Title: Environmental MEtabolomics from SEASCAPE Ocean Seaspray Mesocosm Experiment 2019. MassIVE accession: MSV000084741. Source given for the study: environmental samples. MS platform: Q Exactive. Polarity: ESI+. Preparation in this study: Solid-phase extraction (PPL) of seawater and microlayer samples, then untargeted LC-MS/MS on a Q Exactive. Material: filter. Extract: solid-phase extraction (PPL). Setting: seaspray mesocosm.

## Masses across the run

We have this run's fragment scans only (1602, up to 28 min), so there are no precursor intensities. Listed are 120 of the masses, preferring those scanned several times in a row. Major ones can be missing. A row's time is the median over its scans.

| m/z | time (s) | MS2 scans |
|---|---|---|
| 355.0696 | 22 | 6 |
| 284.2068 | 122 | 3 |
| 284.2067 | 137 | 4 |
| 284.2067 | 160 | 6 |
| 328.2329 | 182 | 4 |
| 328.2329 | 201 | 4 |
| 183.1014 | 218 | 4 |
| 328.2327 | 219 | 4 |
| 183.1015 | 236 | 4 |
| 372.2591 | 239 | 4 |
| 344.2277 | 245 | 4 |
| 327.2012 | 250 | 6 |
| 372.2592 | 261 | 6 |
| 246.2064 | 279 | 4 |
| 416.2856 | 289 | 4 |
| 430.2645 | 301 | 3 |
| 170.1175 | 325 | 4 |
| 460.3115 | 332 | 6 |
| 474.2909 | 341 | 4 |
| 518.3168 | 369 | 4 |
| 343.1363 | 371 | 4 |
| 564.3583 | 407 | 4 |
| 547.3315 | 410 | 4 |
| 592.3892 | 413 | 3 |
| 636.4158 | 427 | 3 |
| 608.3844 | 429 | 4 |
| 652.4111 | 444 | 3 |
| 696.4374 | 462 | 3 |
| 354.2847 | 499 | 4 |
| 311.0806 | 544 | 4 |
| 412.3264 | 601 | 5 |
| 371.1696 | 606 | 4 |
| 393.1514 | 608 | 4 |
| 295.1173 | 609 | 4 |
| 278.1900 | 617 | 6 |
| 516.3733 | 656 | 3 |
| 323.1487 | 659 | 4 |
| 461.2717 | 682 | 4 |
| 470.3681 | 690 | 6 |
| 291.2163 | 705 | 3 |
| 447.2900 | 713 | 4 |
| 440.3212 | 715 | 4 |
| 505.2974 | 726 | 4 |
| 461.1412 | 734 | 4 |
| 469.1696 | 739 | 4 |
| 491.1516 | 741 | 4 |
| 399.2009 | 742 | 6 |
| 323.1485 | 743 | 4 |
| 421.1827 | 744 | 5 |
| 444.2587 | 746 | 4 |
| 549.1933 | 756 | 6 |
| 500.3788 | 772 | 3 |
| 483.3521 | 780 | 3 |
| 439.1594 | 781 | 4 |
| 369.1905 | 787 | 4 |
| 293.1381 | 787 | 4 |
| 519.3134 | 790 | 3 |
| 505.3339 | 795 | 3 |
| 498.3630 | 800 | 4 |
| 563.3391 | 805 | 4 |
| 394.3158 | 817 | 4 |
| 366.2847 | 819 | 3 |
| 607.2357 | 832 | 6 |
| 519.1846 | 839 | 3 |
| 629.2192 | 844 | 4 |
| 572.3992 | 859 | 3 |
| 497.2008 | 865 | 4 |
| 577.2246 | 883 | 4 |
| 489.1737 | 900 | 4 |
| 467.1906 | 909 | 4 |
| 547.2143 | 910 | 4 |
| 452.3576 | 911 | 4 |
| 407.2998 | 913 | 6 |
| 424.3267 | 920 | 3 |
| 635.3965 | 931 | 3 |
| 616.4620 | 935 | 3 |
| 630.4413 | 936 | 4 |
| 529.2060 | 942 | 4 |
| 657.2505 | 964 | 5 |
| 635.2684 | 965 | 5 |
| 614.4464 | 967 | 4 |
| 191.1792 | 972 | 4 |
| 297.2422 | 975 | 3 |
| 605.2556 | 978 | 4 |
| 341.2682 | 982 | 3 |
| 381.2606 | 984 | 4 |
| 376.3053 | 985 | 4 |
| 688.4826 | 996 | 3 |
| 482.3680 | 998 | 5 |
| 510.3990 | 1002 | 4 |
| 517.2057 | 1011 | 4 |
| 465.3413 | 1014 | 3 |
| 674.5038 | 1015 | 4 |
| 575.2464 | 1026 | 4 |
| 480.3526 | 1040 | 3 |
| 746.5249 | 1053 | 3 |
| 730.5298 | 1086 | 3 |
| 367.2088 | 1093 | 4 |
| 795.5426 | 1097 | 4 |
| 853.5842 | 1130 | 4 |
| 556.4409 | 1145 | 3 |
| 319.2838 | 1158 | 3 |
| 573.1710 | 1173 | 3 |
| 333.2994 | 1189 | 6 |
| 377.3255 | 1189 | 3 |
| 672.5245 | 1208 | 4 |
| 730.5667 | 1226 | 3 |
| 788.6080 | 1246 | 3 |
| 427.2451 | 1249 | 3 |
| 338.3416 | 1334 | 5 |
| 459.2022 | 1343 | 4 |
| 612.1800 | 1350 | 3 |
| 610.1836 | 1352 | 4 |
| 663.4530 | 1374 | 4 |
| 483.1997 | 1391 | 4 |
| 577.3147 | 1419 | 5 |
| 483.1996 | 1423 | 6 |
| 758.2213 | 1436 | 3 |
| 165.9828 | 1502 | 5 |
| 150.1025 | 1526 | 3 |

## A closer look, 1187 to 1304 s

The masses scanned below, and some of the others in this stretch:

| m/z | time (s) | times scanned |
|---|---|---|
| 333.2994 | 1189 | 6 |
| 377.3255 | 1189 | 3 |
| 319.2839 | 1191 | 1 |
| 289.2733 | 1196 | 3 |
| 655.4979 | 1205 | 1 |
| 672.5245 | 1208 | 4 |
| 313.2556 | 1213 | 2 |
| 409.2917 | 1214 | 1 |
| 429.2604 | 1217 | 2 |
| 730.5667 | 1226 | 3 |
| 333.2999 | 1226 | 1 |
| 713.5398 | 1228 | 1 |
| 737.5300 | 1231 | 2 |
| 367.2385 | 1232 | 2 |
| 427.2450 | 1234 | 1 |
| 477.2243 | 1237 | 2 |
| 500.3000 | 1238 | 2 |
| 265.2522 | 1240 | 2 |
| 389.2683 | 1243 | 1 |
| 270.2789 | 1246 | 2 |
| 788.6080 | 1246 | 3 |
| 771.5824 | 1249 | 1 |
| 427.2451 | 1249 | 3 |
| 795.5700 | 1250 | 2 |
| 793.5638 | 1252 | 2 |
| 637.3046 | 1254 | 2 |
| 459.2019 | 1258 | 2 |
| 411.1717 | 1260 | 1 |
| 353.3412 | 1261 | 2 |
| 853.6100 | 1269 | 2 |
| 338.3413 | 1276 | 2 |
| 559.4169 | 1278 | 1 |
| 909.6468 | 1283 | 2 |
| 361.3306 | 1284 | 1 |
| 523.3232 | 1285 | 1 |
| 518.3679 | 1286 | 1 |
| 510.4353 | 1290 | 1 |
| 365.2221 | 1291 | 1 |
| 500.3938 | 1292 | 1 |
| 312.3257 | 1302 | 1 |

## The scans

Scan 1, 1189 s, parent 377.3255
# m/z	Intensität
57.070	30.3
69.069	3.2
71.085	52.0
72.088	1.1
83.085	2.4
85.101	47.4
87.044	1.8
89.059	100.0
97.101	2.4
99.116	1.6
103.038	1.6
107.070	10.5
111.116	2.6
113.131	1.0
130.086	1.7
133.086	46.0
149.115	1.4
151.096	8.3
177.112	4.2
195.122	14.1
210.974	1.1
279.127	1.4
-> [M+H]+ of C21H44O5; a weak lead is 2-[2-[2-(2-tridecoxyethoxy)ethoxy]ethoxy]ethanol, CCCCCCCCCCCCCOCCOCCOCCOCCO or something close to it. Estimated probability 0.50.
Peak assignments:
  195.122: C8H19O5+
  151.096: C6H15O4+
  107.070: C4H11O3+
  85.101: C6H13+
  71.085: C5H11+
  57.070: C4H9+

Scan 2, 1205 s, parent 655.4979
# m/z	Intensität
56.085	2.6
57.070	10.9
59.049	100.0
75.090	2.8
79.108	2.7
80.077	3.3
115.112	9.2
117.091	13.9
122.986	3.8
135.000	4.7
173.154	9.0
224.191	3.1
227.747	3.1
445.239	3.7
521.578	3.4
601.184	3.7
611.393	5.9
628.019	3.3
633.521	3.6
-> Composition C34H71O11+; not identified further. This ion alone may not settle the call. Estimated probability 0.94.
Peak assignments:
  173.154: C10H21O2+
  117.091: C6H13O2+
  115.112: C7H15O+
  59.049: C3H7O+
  57.070: C4H9+

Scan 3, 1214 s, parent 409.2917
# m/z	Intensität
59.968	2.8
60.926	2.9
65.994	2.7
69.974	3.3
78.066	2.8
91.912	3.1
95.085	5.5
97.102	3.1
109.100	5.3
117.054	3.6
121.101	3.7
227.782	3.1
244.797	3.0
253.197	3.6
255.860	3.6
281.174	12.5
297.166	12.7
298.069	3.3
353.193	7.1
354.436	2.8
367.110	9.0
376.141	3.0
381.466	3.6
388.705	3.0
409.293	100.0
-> Fragments with one fitting formula: 121.101 C9H13+, 117.054 C5H9O3+. Formula: undetermined. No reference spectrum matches.

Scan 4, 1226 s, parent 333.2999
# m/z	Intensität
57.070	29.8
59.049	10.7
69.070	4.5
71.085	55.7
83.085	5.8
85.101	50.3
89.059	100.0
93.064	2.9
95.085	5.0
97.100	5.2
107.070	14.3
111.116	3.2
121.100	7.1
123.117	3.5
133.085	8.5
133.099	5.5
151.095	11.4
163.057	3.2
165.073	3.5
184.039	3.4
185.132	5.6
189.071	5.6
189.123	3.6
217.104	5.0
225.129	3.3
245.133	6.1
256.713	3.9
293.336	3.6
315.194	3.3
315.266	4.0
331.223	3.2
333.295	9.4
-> [M+H]+ of C19H40O4; a weak lead is 2-[2-(2-tridecoxyethoxy)ethoxy]ethanol, CCCCCCCCCCCCCOCCOCCOCCO or something close to it. Estimated probability 0.61.
Peak assignments:
  333.295: precursor
  151.095: C6H15O4+
  107.070: C4H11O3+
  97.100: C7H13+
  95.085: C7H11+
  85.101: C6H13+
  83.085: C6H11+
  71.085: C5H11+
  69.070: C5H9+
  59.049: C3H7O+
  57.070: C4H9+

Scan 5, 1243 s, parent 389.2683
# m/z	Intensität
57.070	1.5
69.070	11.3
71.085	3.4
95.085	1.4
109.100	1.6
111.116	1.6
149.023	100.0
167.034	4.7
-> Composition C24H37O4+; not identified further. Estimated probability 1.00.
Peak assignments:
  167.034: C8H7O4+
  149.023: C8H5O3+
  69.070: C5H9+

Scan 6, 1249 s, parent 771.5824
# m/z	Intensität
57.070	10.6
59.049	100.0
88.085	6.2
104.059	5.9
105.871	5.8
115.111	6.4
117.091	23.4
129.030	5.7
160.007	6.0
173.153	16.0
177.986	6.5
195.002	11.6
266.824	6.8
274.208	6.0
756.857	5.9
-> Tentative composition C40H83O13+. This ion alone may not settle the call. Estimated probability 0.84.
Peak assignments:
  173.153: C10H21O2+
  117.091: C6H13O2+
  115.111: C7H15O+
  59.049: C3H7O+
  57.070: C4H9+

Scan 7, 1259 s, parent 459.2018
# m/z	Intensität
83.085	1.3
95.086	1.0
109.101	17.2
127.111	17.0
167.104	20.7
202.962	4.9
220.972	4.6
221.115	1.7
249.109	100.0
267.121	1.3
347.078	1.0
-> C20H36NaO8S+; most likely C20H36O8S as [M+Na]+. No structure assigned. Estimated probability 0.97.
Peak assignments:
  249.109: C12H18NaO4+
  220.972: C4H6NaO7S+
  202.962: C4H4NaO6S+
  167.104: C8H16NaO2+
  127.111: C8H15O+
  109.101: C8H13+

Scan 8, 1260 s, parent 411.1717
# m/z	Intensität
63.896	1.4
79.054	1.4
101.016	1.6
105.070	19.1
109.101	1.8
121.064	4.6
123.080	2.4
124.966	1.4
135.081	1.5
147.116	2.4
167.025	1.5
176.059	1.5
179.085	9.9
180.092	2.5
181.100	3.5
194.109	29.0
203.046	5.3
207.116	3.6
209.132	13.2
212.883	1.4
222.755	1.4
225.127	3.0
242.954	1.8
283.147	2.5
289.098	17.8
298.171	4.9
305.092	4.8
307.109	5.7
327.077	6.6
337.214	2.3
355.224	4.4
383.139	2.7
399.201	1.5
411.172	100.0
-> C24H28O4P+; most likely C24H27O4P as [M+H]+. No structure assigned. Estimated probability 0.98.
Peak assignments:
  411.172: precursor
  383.139: C22H24O4P+ (C2H4 lost)
  327.077: C18H16O4P+ (C6H12 lost)
  307.109: C16H20O4P+
  305.092: C16H18O4P+
  298.171: C23H22+•
  289.098: C16H18O3P+
  283.147: C22H19+
  225.127: C16H17O+
  209.132: C16H17+
  207.116: C16H15+
  203.046: C8H12O4P+
  194.109: C15H14+•
  179.085: C14H11+
  147.116: C11H15+
  135.081: C9H11O+
  123.080: C8H11O+
  121.064: C8H9O+
  109.101: C8H13+
  105.070: C8H9+
  79.054: C6H7+

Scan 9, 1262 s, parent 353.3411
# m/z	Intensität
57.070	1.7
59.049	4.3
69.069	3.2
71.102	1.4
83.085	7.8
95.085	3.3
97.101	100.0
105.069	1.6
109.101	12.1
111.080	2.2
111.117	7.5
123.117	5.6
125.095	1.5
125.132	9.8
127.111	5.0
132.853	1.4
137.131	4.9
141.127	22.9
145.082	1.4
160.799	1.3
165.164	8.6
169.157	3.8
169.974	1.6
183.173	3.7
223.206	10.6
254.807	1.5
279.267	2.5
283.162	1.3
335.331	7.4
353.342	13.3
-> Composition C23H45O2+; not identified further. Estimated probability 0.99.
Peak assignments:
  353.342: precursor
  223.206: C15H27O+
  165.164: C12H21+
  141.127: C9H17O+
  137.131: C10H17+
  127.111: C8H15O+
  125.132: C9H17+
  123.117: C9H15+
  111.117: C8H15+
  109.101: C8H13+
  97.101: C7H13+
  83.085: C6H11+
  59.049: C3H7O+

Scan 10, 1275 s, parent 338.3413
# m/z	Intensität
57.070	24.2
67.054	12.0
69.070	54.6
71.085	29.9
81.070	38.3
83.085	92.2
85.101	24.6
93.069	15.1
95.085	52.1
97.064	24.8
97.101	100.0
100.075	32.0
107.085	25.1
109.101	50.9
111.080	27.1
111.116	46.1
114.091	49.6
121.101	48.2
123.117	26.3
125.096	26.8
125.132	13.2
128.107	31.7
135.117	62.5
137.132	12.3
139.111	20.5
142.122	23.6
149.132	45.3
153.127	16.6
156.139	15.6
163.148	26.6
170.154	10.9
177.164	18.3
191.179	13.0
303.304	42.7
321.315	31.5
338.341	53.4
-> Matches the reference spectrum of FA 22:1 amide: C22H43NO, ion [M+H]+. The chain is known only by its carbons and double bonds.
Peak assignments:
  338.341: precursor
  321.315: C22H41O+ (NH3 lost)
  303.304: C22H39+ (H2O + NH3 lost)
  177.164: C13H21+
  170.154: C10H20NO+
  163.148: C12H19+
  156.139: C9H18NO+
  153.127: C10H17O+
  149.132: C11H17+
  142.122: C8H16NO+
  139.111: C9H15O+
  137.132: C10H17+
  135.117: C10H15+
  128.107: C7H14NO+
  125.132: C9H17+
  125.096: C8H13O+
  123.117: C9H15+
  121.101: C9H13+
  114.091: C6H12NO+
  111.116: C8H15+
  111.080: C7H11O+
  109.101: C8H13+
  107.085: C8H11+
  100.075: C5H10NO+
  97.101: C7H13+
  97.064: C6H9O+
  95.085: C7H11+
  93.069: C7H9+
  85.101: C6H13+
  83.085: C6H11+
  81.070: C6H9+
  71.085: C5H11+
  69.070: C5H9+
  67.054: C5H7+
  57.070: C4H9+

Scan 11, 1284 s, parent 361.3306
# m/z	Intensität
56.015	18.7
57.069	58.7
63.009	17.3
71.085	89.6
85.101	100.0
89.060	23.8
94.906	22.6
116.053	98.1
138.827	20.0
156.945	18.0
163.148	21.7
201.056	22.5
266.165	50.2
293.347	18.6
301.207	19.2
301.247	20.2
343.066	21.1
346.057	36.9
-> Tentative composition C21H45O4+.

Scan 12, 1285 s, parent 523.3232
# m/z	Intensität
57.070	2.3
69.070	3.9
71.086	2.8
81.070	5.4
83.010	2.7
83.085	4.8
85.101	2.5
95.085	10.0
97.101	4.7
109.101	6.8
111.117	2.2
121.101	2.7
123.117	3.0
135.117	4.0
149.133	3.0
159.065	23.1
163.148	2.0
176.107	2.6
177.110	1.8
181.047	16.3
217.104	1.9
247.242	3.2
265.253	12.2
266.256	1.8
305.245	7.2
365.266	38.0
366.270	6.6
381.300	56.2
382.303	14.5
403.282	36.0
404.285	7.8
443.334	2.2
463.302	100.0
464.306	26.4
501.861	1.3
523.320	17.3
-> [M+Na]+ of C27H48O8; a weak lead is 2,3-diacetyloxypropyl 12-acetyloxyoctadecanoate, CCCCCCC(CCCCCCCCCCC(=O)OCC(COC(C)=O)OC(C)=O)OC(C)=O or something close to it. Estimated probability 0.51.
Peak assignments:
  523.320: precursor
  463.302: C25H44NaO6+ (C2H4O2 lost)
  403.282: C23H40NaO4+
  381.300: C23H41O4+
  365.266: C20H38NaO4+
  305.245: C18H34NaO2+
  265.253: C18H33O+
  181.047: C7H10NaO4+
  159.065: C7H11O4+
  109.101: C8H13+
  97.101: C7H13+
  95.085: C7H11+
  83.085: C6H11+
  81.070: C6H9+
Structure candidates for C27H48O8 [M+Na]+, most likely first:
  2,3-diacetyloxypropyl 12-acetyloxyoctadecanoate, CCCCCCC(CCCCCCCCCCC(=O)OCC(COC(C)=O)OC(C)=O)OC(C)=O (37%)
  1,3-diacetyloxypropan-2-yl 12-acetyloxyoctadecanoate, CCCCCCC(CCCCCCCCCCC(=O)OC(COC(C)=O)COC(C)=O)OC(C)=O (7%)
  CCCCCCCC(CCCCCCCCCC(=O)OCC(COC(C)=O)OC(C)=O)OC(C)=O (6%)
  2,3-diacetyloxypropyl 3-acetyloxyoctadecanoate, CCCCCCCCCCCCCCCC(CC(=O)OCC(COC(C)=O)OC(C)=O)OC(C)=O (3%)
  other (47%)

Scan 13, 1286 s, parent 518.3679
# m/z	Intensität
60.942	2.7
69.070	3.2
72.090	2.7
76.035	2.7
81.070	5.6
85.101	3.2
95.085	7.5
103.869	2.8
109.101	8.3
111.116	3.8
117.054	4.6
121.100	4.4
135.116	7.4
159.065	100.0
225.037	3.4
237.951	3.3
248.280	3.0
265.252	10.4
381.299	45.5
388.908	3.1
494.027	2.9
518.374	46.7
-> Comes out with scan 12, and together they fit one molecule, C27H48O8, as [M+Na]+ there and [M+NH4]+ here. So this ion is probably C27H52NO8+.
Peak assignments:
  381.299: C23H41O4+
  265.252: C18H33O+
  159.065: C7H11O4+
  135.116: C10H15+
  121.100: C9H13+
  117.054: C5H9O3+
  109.101: C8H13+
  95.085: C7H11+
  81.070: C6H9+
Structure candidates for C27H48O8 [M+NH4]+, most likely first:
  2,3-diacetyloxypropyl 12-acetyloxyoctadecanoate, CCCCCCC(CCCCCCCCCCC(=O)OCC(COC(C)=O)OC(C)=O)OC(C)=O (45%)
  1,3-diacetyloxypropan-2-yl 12-acetyloxyoctadecanoate, CCCCCCC(CCCCCCCCCCC(=O)OC(COC(C)=O)COC(C)=O)OC(C)=O (7%)
  CCCCCCCC(CCCCCCCCCC(=O)OCC(COC(C)=O)OC(C)=O)OC(C)=O (6%)
  2,3-diacetyloxypropyl 9-acetyloxyoctadecanoate, CCCCCCCCCC(CCCCCCCC(=O)OCC(COC(C)=O)OC(C)=O)OC(C)=O (4%)
  1,3-diacetyloxypropan-2-yl 10-acetyloxyoctadecanoate, CCCCCCCCC(CCCCCCCCC(=O)OC(COC(C)=O)COC(C)=O)OC(C)=O (3%)
  other (35%)

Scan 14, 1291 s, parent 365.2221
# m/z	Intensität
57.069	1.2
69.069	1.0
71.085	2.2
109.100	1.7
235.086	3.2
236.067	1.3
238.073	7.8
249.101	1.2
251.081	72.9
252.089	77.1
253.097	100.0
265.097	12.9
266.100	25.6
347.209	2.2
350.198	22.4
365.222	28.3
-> C23H29N2O2+; most likely C23H28N2O2 as [M+H]+. No structure assigned. Estimated probability 0.98.
Peak assignments:
  365.222: precursor
  350.198: C22H26N2O2+•
  265.097: C16H13N2O2+
  253.097: C15H13N2O2+
  252.089: C15H12N2O2+•
  251.081: C15H11N2O2+
Structure candidates for C23H28N2O2 [M+H]+, most likely first:
  1-(methylamino)-4-(octylamino)anthracene-9,10-dione, CCCCCCCCNc1ccc(NC)c2c1C(=O)c1ccccc1C2=O (47%)
  1-(2-ethylhexylamino)-4-(methylamino)anthracene-9,10-dione, CCCCC(CC)CNc1ccc(NC)c2c1C(=O)c1ccccc1C2=O (18%)
  other (35%)

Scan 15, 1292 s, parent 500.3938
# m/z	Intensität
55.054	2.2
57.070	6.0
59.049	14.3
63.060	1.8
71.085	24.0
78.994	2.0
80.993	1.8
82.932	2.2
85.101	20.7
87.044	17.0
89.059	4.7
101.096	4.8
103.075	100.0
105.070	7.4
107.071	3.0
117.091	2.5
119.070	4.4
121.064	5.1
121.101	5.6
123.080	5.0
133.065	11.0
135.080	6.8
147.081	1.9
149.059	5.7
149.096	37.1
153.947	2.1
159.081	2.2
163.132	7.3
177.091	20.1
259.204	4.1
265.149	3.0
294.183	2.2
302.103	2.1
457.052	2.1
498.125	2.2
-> Composition C28H54NO6+; not identified further. Estimated probability 0.96.
Peak assignments:
  259.204: C18H27O+
  177.091: C11H13O2+
  163.132: C8H19O3+
  149.096: C10H13O+
  149.059: C9H9O2+
  135.080: C9H11O+
  133.065: C9H9O+
  123.080: C8H11O+
  121.101: C9H13+
  121.064: C8H9O+
  119.070: C5H11O3+
  105.070: C8H9+
  103.075: C5H11O2+
  101.096: C6H13O+
  87.044: C4H7O2+
  85.101: C6H13+
  71.085: C5H11+
  59.049: C3H7O+
  57.070: C4H9+

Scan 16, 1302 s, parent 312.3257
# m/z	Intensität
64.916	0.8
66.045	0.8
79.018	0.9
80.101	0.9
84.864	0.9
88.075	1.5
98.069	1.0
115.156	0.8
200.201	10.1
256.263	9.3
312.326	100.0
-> C20H42NO+; most likely C20H41NO as [M+H]+. No structure assigned. Estimated probability 0.79.
Peak assignments:
  312.326: precursor
  256.263: C16H34NO+ (C4H8 lost)
  200.201: C12H26NO+
  88.075: C4H10NO+
Structure candidates for C20H41NO [M+H]+, most likely first:
  Palmitamide, N-isobutyl-, CCCCCCCCCCCCCCCC(=O)NCC(C)C (8%)
  N-butyl-N-octyloctanamide, CCCCCCCCN(CCCC)C(=O)CCCCCCC (4%)
  N-butylhexadecanamide, CCCCCCCCCCCCCCCC(=O)NCCCC (3%)
  other (85%)

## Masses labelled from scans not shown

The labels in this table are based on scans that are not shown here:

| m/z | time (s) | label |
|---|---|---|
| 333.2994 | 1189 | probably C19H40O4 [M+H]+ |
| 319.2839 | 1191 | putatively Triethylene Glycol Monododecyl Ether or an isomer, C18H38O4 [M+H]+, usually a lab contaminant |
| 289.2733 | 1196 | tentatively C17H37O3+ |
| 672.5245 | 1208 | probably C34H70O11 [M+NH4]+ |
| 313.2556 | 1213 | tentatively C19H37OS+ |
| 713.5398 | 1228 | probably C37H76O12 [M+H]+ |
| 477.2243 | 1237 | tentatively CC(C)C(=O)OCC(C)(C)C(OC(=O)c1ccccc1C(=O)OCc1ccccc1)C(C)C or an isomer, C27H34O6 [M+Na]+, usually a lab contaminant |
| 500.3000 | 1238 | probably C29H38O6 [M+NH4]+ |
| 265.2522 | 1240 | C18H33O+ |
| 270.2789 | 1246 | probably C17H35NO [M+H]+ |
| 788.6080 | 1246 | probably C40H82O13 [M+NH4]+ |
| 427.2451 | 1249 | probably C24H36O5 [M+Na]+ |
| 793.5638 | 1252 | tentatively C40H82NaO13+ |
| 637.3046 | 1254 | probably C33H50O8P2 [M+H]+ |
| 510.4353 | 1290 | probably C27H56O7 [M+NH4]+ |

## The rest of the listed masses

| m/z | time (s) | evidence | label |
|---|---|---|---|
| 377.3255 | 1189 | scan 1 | tentatively 2-[2-[2-(2-tridecoxyethoxy)ethoxy]ethoxy]ethanol or an isomer, C21H44O5 [M+H]+, usually a lab contaminant |
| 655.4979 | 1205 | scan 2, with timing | probably [M+H]+ of the molecule that gives 672.5245 (C34H70O11) |
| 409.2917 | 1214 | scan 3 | no label |
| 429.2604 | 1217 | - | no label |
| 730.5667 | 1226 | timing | probably [M+NH4]+ of the molecule that gives 713.5398 (C37H76O12) |
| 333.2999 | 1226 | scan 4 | tentatively 2-[2-(2-tridecoxyethoxy)ethoxy]ethanol or an isomer, C19H40O4 [M+H]+, usually a lab contaminant |
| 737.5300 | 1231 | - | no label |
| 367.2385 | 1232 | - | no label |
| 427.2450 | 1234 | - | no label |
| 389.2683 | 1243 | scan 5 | C24H37O4+ |
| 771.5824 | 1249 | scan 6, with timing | probably [M+H]+ of the molecule that gives 788.6080 (C40H82O13) |
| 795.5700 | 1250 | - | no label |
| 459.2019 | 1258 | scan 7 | probably C20H36O8S [M+Na]+ |
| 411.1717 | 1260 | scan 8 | probably C24H27O4P [M+H]+ |
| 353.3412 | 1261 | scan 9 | C23H45O2+ |
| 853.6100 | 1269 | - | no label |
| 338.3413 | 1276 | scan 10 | putatively FA 22:1 amide, C22H43NO [M+H]+, usually a lab contaminant |
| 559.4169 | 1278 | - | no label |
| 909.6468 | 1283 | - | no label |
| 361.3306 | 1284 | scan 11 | tentatively C21H45O4+ |
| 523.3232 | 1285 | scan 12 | tentatively 2,3-diacetyloxypropyl 12-acetyloxyoctadecanoate or an isomer, C27H48O8 [M+Na]+ |
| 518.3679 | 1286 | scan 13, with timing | probably [M+NH4]+ of the molecule that gives 523.3232 (C27H48O8) |
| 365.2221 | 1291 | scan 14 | probably C23H28N2O2 [M+H]+ |
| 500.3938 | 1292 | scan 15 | C28H54NO6+ |
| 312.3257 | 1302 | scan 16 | probably C20H41NO [M+H]+ |

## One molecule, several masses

- At 1208 s, 2 masses probably come from one molecule, C34H70O11: 672.5245 [M+NH4]+ and 655.4979 [M+H]+.
- At 1228 s, 2 masses probably come from one molecule, C37H76O12: 713.5398 [M+H]+ and 730.5667 [M+NH4]+.
- At 1246 s, 2 masses probably come from one molecule, C40H82O13: 788.6080 [M+NH4]+ and 771.5824 [M+H]+.
- At 1285 s, 2 masses probably come from one molecule, tentatively 2,3-diacetyloxypropyl 12-acetyloxyoctadecanoate or an isomer (C27H48O8): 523.3232 [M+Na]+ and 518.3679 [M+NH4]+.